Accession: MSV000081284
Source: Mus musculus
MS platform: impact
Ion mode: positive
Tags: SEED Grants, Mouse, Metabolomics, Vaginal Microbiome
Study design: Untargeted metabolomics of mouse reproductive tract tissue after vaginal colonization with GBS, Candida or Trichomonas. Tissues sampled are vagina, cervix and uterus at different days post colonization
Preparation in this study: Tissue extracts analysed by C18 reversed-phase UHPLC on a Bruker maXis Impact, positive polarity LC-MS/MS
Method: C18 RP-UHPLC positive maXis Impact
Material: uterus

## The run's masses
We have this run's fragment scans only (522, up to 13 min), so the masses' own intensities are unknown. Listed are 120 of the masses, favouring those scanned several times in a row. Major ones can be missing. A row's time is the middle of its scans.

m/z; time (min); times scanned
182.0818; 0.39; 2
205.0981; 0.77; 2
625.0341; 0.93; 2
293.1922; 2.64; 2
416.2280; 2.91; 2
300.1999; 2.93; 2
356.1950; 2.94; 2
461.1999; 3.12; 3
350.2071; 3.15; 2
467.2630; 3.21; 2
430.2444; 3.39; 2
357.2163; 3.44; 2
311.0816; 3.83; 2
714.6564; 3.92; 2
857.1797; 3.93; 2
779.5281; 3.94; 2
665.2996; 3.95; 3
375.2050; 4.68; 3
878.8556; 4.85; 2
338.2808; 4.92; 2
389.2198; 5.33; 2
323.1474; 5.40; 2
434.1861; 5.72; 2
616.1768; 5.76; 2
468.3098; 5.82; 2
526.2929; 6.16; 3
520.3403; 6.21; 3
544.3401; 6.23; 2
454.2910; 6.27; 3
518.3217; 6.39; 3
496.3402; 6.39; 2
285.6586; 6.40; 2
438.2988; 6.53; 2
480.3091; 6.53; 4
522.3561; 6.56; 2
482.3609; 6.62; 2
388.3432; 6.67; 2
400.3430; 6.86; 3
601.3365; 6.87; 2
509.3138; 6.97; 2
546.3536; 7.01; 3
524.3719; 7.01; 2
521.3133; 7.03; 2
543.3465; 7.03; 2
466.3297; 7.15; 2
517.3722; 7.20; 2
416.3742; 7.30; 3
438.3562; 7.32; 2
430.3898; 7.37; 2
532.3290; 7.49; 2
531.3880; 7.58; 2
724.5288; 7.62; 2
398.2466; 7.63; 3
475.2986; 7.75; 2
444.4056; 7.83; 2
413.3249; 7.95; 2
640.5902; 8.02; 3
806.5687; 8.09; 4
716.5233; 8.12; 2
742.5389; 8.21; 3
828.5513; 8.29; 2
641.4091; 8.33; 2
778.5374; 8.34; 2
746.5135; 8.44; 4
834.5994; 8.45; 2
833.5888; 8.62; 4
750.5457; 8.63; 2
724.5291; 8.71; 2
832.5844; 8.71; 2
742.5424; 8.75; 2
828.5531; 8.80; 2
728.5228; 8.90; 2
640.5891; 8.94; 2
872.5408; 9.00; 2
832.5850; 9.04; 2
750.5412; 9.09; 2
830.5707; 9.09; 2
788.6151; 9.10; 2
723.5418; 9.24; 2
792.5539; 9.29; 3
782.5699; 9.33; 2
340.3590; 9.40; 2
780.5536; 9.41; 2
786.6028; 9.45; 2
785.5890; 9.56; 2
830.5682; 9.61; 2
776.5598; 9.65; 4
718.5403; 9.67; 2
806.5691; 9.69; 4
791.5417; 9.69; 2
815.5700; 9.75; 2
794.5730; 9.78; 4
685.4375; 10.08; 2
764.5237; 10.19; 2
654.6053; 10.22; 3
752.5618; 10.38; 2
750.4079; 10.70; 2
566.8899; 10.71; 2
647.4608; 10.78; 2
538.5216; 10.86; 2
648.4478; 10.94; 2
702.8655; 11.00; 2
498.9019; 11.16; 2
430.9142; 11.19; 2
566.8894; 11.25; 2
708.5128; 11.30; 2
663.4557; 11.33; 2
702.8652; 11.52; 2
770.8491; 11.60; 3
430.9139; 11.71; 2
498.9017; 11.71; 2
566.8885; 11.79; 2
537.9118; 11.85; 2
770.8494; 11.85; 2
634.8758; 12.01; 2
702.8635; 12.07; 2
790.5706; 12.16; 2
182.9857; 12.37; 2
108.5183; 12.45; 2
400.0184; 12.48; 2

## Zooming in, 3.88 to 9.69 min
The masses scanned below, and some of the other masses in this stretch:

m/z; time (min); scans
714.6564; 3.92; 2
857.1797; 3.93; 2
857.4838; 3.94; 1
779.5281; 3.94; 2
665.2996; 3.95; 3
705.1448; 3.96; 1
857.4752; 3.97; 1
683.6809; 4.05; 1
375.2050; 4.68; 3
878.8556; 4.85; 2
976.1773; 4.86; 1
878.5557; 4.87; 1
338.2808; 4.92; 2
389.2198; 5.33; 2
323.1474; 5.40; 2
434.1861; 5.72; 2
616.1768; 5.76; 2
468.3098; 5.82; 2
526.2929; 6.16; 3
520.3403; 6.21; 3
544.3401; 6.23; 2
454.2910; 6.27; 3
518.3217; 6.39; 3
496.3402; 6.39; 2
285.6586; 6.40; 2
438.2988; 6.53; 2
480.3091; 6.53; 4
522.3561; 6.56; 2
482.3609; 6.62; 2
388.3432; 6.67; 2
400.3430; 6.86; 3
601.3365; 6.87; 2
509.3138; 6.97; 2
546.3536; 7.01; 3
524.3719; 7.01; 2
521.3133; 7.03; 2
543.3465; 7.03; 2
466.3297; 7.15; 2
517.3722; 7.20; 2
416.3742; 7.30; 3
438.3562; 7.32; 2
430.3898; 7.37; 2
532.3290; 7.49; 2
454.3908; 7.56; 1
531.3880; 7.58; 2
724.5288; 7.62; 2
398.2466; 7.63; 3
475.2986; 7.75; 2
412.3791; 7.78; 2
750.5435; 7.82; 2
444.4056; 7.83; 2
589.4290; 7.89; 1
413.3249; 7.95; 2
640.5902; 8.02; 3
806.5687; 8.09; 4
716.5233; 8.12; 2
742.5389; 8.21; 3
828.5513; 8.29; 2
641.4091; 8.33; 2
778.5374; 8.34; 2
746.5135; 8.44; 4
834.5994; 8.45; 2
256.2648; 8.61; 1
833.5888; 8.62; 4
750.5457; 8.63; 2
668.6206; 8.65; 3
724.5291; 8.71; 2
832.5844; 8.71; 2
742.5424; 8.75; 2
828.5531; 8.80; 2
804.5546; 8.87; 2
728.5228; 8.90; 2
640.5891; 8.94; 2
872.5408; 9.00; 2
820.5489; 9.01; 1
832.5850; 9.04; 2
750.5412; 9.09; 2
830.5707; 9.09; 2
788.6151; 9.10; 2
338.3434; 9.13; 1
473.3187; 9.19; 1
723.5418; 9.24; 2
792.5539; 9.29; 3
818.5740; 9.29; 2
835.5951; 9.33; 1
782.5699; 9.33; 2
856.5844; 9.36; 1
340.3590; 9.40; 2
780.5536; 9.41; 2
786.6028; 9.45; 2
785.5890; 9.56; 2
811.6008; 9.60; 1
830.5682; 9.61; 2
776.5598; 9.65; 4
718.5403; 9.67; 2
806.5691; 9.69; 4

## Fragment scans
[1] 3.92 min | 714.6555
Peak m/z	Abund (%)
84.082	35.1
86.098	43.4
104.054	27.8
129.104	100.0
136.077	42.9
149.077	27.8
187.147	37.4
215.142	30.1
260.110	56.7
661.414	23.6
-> Fragments with one fitting formula: 84.082 C5H10N+. Often a marker: 84.082 (lysine or pipecolate immonium); isomers are possible. No confident formula. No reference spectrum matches.

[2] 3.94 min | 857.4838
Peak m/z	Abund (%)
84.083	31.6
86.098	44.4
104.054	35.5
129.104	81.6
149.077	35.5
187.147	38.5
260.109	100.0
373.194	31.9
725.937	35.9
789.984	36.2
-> No confident formula. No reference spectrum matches.

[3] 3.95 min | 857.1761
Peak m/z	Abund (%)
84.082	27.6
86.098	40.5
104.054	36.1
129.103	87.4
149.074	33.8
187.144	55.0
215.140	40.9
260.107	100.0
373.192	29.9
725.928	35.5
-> Fragments with one fitting formula: 129.103 C6H13N2O+, 86.098 C5H12N+, 84.082 C5H10N+. Often a marker: 86.098 (leucine or isoleucine immonium), 84.082 (lysine or pipecolate immonium); isomers are possible. No confident formula. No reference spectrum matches.

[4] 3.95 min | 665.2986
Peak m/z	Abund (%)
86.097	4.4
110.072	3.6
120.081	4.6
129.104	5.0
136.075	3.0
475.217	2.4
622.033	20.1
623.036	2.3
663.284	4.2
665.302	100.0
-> Fragments with one fitting formula: 120.081 C8H10N+, 86.097 C5H12N+. Often a marker: 120.081 (phenylalanine immonium), 86.097 (leucine or isoleucine immonium); isomers are possible. No confident formula. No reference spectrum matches.

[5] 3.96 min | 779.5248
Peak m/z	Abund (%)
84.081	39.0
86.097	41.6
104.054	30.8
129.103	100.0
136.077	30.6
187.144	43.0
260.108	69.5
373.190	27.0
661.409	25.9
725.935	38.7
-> Fragments with one fitting formula: 136.077 C8H10NO+, 86.097 C5H12N+, 84.081 C5H10N+. Often a marker: 136.077 (tyrosine immonium), 86.097 (leucine or isoleucine immonium), 84.081 (lysine or pipecolate immonium); isomers are possible. No confident formula. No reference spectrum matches.

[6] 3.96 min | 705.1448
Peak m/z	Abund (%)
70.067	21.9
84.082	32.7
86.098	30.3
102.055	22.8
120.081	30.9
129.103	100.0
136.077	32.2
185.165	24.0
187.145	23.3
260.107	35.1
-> Fragments with one fitting formula: 136.077 C8H10NO+, 129.103 C6H13N2O+, 120.081 C8H10N+, 102.055 C4H8NO2+, 86.098 C5H12N+, 84.082 C5H10N+. Often a marker: 136.077 (tyrosine immonium), 120.081 (phenylalanine immonium), 86.098 (leucine or isoleucine immonium); isomers are possible. No confident formula. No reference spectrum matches.

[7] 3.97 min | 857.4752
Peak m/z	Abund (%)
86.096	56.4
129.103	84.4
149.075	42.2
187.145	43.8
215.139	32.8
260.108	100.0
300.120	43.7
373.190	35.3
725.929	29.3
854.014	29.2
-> Fragments with one fitting formula: 86.096 C5H12N+. Often a marker: 86.096 (leucine or isoleucine immonium); isomers are possible. No confident formula. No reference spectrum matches.

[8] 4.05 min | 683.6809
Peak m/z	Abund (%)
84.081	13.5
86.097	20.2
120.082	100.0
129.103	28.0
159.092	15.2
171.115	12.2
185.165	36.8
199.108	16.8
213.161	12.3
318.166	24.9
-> Fragments with one fitting formula: 159.092 C10H11N2+, 120.082 C8H10N+, 86.097 C5H12N+, 84.081 C5H10N+. Often a marker: 159.092 (tryptophan immonium), 120.082 (phenylalanine immonium), 86.097 (leucine or isoleucine immonium); isomers are possible. Tentative formulas, best first: C46H87N2O+, score 0.21. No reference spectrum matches.

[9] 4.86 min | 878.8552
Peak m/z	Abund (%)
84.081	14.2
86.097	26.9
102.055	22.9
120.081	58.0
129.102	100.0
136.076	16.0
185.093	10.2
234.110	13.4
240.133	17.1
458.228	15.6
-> Fragments with one fitting formula: 120.081 C8H10N+, 102.055 C4H8NO2+, 86.097 C5H12N+, 84.081 C5H10N+. Often a marker: 120.081 (phenylalanine immonium), 86.097 (leucine or isoleucine immonium); isomers are possible. No confident formula. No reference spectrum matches.

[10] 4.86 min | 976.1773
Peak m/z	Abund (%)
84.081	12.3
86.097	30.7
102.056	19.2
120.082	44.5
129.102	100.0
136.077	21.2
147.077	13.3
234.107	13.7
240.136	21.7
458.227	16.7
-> Fragments with one fitting formula: 147.077 C5H11N2O3+, 136.077 C8H10NO+, 120.082 C8H10N+, 102.056 C4H8NO2+, 86.097 C5H12N+, 84.081 C5H10N+. Often a marker: 136.077 (tyrosine immonium), 120.082 (phenylalanine immonium), 86.097 (leucine or isoleucine immonium); isomers are possible. No confident formula. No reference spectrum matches.

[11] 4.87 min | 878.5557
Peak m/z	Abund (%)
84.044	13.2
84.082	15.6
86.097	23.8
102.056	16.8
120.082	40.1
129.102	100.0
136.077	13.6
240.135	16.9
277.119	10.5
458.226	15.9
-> Fragments with one fitting formula: 136.077 C8H10NO+, 120.082 C8H10N+, 102.056 C4H8NO2+, 86.097 C5H12N+, 84.044 C4H6NO+. Often a marker: 120.082 (phenylalanine immonium), 86.097 (leucine or isoleucine immonium); isomers are possible. No confident formula. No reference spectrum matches.

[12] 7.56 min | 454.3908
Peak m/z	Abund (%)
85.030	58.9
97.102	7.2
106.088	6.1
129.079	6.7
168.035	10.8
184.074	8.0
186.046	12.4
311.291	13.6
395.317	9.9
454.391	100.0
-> Composition C27H52NO4+; not identified further.

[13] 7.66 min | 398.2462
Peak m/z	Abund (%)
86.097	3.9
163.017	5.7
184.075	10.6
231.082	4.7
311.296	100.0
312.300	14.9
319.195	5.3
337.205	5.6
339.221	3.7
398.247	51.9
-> Composition C26H33NNaO+; not identified further. Another ion of the same compound would help confirm this. Much of the strong signal is not assigned to this ion.

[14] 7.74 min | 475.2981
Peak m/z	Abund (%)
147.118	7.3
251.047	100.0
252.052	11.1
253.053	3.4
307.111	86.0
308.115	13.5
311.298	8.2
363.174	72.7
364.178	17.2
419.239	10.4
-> Ion C28H44O4P+, likely [M+H]+ of C28H43O4P; structure open. Likely class: Organic phosphoric acids and derivatives.
Peaks: 363.174 C20H28O4P+ (loss of C8H16); 307.111 C16H20O4P+ (loss of C12H24); 251.047 C12H12O4P+; 147.118 C11H15+

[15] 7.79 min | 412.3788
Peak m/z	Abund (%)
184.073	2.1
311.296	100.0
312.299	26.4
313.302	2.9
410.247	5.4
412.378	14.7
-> Ion formula probably C25H50NO3+.
Chance of each structure for C25H50NO3 [M]+: 2-(4-methylmorpholin-4-ium-4-yl)ethyl octadecanoate, CCCCCCCCCCCCCCCCCC(=O)OCC[N+]1(C)CCOCC1: 24%; something else: 76%
Peaks: 412.378 C25H50NO3+ (precursor); 311.296 C20H39O2+ (loss of C5H11NO)

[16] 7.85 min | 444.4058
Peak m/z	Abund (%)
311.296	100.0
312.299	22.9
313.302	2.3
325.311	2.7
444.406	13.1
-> Ion formula probably C26H54NO4+.
Chance of each structure for C26H54NO4 [M]+: CCCCCCCCCCCCCCCCCC(=O)OCC[N+](C)(C)CCOCCO (in silico): 11%; something else: 89%
Peaks: 444.406 C26H54NO4+ (precursor); 311.296 C20H39O2+ (loss of C6H15NO2)

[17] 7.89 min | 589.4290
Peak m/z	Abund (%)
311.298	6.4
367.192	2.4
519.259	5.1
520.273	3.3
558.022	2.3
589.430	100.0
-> Ion formula probably C32H61O9+. A better scan would help confirm this.

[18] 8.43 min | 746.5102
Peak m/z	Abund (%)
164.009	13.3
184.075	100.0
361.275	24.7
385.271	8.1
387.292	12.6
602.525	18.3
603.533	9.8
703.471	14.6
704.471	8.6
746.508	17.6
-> Ion formula probably C41H74NNaO7P+.
Peaks: 746.508 C41H74NNaO7P+ (precursor); 703.471 C39H69NaO7P+ (loss of C2H5N); 603.533 C37H72NaO4+ (loss of C4H2NO3P); 387.292 C25H39O3+; 361.275 C23H37O3+; 164.009 C2H8NNaO4P+

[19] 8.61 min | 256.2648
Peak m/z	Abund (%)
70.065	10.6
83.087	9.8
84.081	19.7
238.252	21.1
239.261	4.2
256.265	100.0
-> Ion C16H34NO+, likely [M+H]+ of C16H33NO; structure open.
Peaks: 256.265 C16H34NO+ (precursor); 84.081 C5H10N+ (loss of C11H24O); 83.087 C6H11+ (loss of C10H23NO); 70.065 C4H8N+ (loss of C12H26O)

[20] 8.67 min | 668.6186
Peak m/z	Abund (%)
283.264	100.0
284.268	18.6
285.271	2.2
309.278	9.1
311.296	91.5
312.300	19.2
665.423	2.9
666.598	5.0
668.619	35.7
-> Tentative formulas, best first: C41H82NO5+, score 0.71. Under C41H82NO5+: fragment formulas: 311.296 C20H39O2+, 283.264 C18H35O2+. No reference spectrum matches.

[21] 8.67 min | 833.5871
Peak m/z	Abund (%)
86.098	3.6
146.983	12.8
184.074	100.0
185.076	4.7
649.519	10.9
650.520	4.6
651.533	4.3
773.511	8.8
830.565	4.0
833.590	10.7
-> Probably PC 40:7, C48H82NO8P, as [M+H]+. What was isolated is the M+1 isotope of that ion.

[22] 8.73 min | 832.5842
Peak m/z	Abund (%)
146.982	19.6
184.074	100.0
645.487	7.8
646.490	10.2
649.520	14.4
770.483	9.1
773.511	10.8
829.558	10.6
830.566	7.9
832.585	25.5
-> Ion formula probably C46H84NNaO8P+. Likely class: Glycerophospholipids.
Peaks: 832.585 C46H84NNaO8P+ (precursor); 773.511 C43H75NaO8P+ (loss of C3H9N); 146.982 C2H5NaO4P+

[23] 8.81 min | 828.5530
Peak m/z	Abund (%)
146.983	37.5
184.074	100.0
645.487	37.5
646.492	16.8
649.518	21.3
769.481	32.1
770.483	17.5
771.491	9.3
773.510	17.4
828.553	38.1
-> Ion formula probably C46H80NNaO8P+. Likely class: Glycerophospholipids.
Peaks: 828.553 C46H80NNaO8P+ (precursor); 773.510 C43H75NaO8P+ (loss of C3H5N); 769.481 C43H71NaO8P+ (loss of C3H9N); 146.983 C2H5NaO4P+

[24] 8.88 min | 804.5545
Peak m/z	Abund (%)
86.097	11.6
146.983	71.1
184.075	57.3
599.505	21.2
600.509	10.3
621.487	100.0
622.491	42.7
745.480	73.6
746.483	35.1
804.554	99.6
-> A weak lead: PC 36:4, C44H80NO8P, [M+Na]+.
Peaks: 804.554 C44H80NNaO8P+ (precursor); 745.480 C41H71NaO8P+ (loss of C3H9N); 146.983 C2H5NaO4P+; 86.097 C5H12N+

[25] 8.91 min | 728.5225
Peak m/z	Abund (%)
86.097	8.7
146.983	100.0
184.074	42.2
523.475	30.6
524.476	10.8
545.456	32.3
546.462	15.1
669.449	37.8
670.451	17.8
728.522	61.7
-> Ion C38H76NNaO8P+, likely [M+Na]+ of C38H76NO8P; structure open. Likely class: Glycerophospholipids.
Peaks: 728.522 C38H76NNaO8P+ (precursor); 669.449 C35H67NaO8P+ (loss of C3H9N); 146.983 C2H5NaO4P+; 86.097 C5H12N+

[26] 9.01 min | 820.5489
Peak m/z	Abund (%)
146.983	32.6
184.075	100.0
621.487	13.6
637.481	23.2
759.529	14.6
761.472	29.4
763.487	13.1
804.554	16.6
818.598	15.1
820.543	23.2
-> Ion formula probably C44H80NNaO9P+. A better scan would help confirm this.
Peaks: 820.543 C44H80NNaO9P+ (precursor); 761.472 C41H71NaO9P+ (loss of C3H9N); 146.983 C2H5NaO4P+

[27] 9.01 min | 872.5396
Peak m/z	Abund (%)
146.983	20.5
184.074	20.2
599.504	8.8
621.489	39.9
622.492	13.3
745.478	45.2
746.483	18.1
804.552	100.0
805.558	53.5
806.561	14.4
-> Ion formula probably C47H80NNaO10P+. Another ion of the same compound would help confirm this.
Peaks: 146.983 C2H5NaO4P+

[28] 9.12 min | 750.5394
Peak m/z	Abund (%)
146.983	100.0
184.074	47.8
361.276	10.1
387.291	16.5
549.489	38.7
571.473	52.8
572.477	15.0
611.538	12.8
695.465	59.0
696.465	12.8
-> Ion formula probably C43H77NO7P+. A better scan would help confirm this.

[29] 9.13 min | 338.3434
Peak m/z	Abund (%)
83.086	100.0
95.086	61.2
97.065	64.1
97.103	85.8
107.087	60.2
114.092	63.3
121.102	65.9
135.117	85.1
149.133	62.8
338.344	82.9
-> Ion C22H44NO+, likely [M+H]+ of C22H43NO; structure open. Likely class: Fatty Acyls.
Peaks: 338.344 C22H44NO+ (precursor); 149.133 C11H17+; 135.117 C10H15+; 121.102 C9H13+; 114.092 C6H12NO+; 107.087 C8H11+; 97.103 C7H13+; 97.065 C6H9O+; 95.086 C7H11+; 83.086 C6H11+

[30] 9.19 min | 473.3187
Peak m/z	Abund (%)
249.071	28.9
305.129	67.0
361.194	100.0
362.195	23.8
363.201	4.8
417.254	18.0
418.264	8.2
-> Ion C29H46O3P+, likely [M+H]+ of C29H45O3P; structure open.

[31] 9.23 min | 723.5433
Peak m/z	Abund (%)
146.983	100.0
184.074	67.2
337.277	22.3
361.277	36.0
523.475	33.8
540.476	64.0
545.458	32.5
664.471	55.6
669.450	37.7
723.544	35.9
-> Ion C39H77N2NaO6P+, likely [M+Na]+ of C39H77N2O6P; structure open. Likely class: Sphingolipids. A better scan would help confirm this.
Peaks: 723.544 C39H77N2NaO6P+ (precursor); 664.471 C36H68NNaO6P+ (loss of C3H9N); 540.476 C34H63NNaO2+ (loss of C5H14NO4P); 146.983 C2H5NaO4P+

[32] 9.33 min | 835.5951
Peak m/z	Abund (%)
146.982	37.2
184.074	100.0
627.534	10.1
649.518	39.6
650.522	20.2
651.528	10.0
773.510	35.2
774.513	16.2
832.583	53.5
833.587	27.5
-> Ion formula probably C47H84N2O8P+. Another ion of the same compound would help confirm this.

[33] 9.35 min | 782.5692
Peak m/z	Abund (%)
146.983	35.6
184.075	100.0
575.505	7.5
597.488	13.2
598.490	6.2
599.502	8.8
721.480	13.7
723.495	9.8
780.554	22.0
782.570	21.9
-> Ion formula probably C42H82NNaO8P+. Likely class: Glycerophospholipids.
Peaks: 782.570 C42H82NNaO8P+ (precursor); 723.495 C39H73NaO8P+ (loss of C3H9N); 599.502 C37H68NaO4+ (loss of C5H14NO4P); 146.983 C2H5NaO4P+

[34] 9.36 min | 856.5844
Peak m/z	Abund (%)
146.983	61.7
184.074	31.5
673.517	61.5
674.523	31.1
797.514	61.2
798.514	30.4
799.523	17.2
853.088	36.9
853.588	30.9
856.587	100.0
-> A weak lead: PC 40:6, C48H84NO8P, [M+Na]+.
Peaks: 856.587 C48H84NNaO8P+ (precursor); 797.514 C45H75NaO8P+ (loss of C3H9N); 146.983 C2H5NaO4P+

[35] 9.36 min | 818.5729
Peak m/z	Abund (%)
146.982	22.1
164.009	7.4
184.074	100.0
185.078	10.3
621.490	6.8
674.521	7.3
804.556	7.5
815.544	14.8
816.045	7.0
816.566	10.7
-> Ion C47H81NO8P+, likely [M+H]+ of C47H80NO8P; structure open. Likely class: Glycerophospholipids. A better scan would help confirm this.
Peaks: 804.556 C46H79NO8P+ (loss of CH2); 184.074 C5H15NO4P+

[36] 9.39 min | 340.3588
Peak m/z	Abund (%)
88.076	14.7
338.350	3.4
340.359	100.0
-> Ion C22H46NO+, likely [M+H]+ of C22H45NO; structure open. A better scan would help confirm this.
Chance of each structure for C22H45NO [M+H]+: 4-octadecylmorpholine, CCCCCCCCCCCCCCCCCCN1CCOCC1: 13%; N-octadecylbutanamide, CCCCCCCCCCCCCCCCCCNC(=O)CCC: 3%; something else: 84%
Peaks: 340.359 C22H46NO+ (precursor); 88.076 C4H10NO+

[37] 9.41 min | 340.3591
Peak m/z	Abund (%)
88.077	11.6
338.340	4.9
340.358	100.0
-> Ion C22H46NO+, likely [M+H]+ of C22H45NO; structure open.
Chance of each structure for C22H45NO [M+H]+: 4-octadecylmorpholine, CCCCCCCCCCCCCCCCCCN1CCOCC1: 15%; N-octadecylbutanamide, CCCCCCCCCCCCCCCCCCNC(=O)CCC: 4%; something else: 81%
Peaks: 340.358 C22H46NO+ (precursor); 88.077 C4H10NO+

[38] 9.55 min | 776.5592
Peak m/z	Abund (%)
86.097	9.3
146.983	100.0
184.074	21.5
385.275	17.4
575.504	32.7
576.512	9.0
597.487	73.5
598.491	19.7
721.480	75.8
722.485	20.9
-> Ion formula probably C45H79NO7P+. Much of the strong signal is not assigned to this ion.

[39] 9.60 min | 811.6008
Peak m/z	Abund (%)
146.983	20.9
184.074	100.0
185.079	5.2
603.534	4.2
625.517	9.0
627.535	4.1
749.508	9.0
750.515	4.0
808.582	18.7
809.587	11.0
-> A weak lead: PC 38:4, C46H84NO8P, [M+H]+. What was isolated is the M+1 isotope of that ion.

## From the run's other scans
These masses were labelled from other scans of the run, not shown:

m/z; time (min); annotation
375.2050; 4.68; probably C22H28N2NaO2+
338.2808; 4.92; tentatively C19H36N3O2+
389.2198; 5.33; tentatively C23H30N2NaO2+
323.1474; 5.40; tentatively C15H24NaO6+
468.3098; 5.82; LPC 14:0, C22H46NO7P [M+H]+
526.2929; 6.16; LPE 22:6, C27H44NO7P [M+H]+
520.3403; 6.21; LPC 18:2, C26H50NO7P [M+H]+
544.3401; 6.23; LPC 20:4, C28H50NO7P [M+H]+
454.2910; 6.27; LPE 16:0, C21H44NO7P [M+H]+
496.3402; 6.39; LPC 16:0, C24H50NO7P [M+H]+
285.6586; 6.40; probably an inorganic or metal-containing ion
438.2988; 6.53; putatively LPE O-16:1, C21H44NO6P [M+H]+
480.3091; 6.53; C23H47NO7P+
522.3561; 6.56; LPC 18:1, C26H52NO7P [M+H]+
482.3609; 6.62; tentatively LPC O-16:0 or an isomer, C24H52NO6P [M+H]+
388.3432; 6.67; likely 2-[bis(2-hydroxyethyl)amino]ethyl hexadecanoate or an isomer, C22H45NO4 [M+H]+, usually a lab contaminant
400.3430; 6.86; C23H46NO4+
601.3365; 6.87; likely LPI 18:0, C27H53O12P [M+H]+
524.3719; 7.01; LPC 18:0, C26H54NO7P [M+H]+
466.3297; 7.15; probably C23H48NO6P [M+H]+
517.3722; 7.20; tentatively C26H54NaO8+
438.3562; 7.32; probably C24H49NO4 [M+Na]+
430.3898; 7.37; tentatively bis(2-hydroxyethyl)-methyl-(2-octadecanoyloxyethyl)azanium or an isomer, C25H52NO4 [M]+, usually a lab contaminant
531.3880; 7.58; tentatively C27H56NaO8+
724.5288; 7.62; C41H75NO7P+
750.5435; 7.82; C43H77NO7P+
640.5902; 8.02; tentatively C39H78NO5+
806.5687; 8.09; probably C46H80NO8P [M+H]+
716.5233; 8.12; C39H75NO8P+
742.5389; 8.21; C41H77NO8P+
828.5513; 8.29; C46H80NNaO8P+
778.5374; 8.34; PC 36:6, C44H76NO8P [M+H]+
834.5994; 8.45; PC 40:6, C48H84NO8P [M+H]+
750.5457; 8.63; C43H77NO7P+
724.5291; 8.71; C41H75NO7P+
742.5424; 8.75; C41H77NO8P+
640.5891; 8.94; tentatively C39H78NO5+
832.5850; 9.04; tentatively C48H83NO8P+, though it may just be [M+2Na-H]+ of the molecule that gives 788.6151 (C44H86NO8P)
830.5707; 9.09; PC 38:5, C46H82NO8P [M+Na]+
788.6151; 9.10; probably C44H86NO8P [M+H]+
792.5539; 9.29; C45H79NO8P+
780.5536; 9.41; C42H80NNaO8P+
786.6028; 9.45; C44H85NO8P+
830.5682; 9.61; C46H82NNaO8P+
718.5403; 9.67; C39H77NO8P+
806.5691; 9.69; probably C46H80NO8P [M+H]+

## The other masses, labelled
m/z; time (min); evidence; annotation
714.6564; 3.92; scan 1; unknown
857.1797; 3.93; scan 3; unknown
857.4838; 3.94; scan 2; unknown
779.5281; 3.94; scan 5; unknown
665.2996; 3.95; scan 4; unknown
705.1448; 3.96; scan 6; unknown
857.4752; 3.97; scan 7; unknown
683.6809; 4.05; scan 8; unknown
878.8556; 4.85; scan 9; unknown
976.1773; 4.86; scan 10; unknown
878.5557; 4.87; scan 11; unknown
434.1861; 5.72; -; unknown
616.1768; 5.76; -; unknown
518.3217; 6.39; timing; probably [M+Na]+ of the molecule that gives 496.3402 (LPC 16:0)
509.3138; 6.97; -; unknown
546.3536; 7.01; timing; probably [M+Na]+ of the molecule that gives 524.3719 (LPC 18:0)
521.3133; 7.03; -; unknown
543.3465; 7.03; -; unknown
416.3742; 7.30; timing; probably [M+H]+ of the molecule that gives 438.3562 (C24H49NO4)
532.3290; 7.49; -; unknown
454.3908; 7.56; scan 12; probably C27H52NO4+
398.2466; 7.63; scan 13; probably C26H33NNaO+ (the spectrum may be mixed)
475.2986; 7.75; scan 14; probably C28H43O4P [M+H]+
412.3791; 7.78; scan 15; tentatively C25H50NO3+
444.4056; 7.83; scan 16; tentatively C26H54NO4+
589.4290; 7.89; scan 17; tentatively C32H61O9+
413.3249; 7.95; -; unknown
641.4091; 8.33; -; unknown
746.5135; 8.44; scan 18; tentatively C41H74NNaO7P+
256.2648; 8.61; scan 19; probably C16H33NO [M+H]+
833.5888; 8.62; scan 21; perhaps an isotope peak of C48H83NO8P+
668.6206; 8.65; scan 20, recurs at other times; unknown (perhaps background, or a peak's tail)
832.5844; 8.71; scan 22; tentatively C46H84NNaO8P+
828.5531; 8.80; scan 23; tentatively C46H80NNaO8P+
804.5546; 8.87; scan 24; tentatively PC 36:4, C44H80NO8P [M+Na]+
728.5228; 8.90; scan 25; probably C38H76NO8P [M+Na]+
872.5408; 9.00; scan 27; tentatively C47H80NNaO10P+
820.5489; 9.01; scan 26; tentatively C44H80NNaO9P+
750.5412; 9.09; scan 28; tentatively C43H77NO7P+
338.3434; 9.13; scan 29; probably C22H43NO [M+H]+
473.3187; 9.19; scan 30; probably C29H45O3P [M+H]+
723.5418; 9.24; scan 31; probably C39H77N2O6P [M+Na]+
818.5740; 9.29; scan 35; probably C47H80NO8P [M+H]+
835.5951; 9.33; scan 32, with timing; probably [M+NH4]+ of the molecule that gives 818.5740 (C47H80NO8P)
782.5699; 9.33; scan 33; tentatively C42H82NNaO8P+
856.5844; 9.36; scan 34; tentatively PC 40:6, C48H84NO8P [M+Na]+
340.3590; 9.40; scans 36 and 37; probably C22H45NO [M+H]+
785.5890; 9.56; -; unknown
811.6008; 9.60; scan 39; perhaps an isotope peak of C46H85NO8P+
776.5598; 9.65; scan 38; tentatively C45H79NO7P+ (the spectrum may be mixed)

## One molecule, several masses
- At 6.39 min, 2 masses probably come from one molecule, LPC 16:0 (C24H50NO7P): 496.3402 [M+H]+ and 518.3217 [M+Na]+.
- At 7.01 min, 2 masses probably come from one molecule, LPC 18:0 (C26H54NO7P): 524.3719 [M+H]+ and 546.3536 [M+Na]+.
- At 7.32 min, 2 masses probably come from one molecule, C24H49NO4: 438.3562 [M+Na]+ and 416.3742 [M+H]+.
- At 9.29 min, 2 masses probably come from one molecule, C47H80NO8P: 818.5740 [M+H]+ and 835.5951 [M+NH4]+.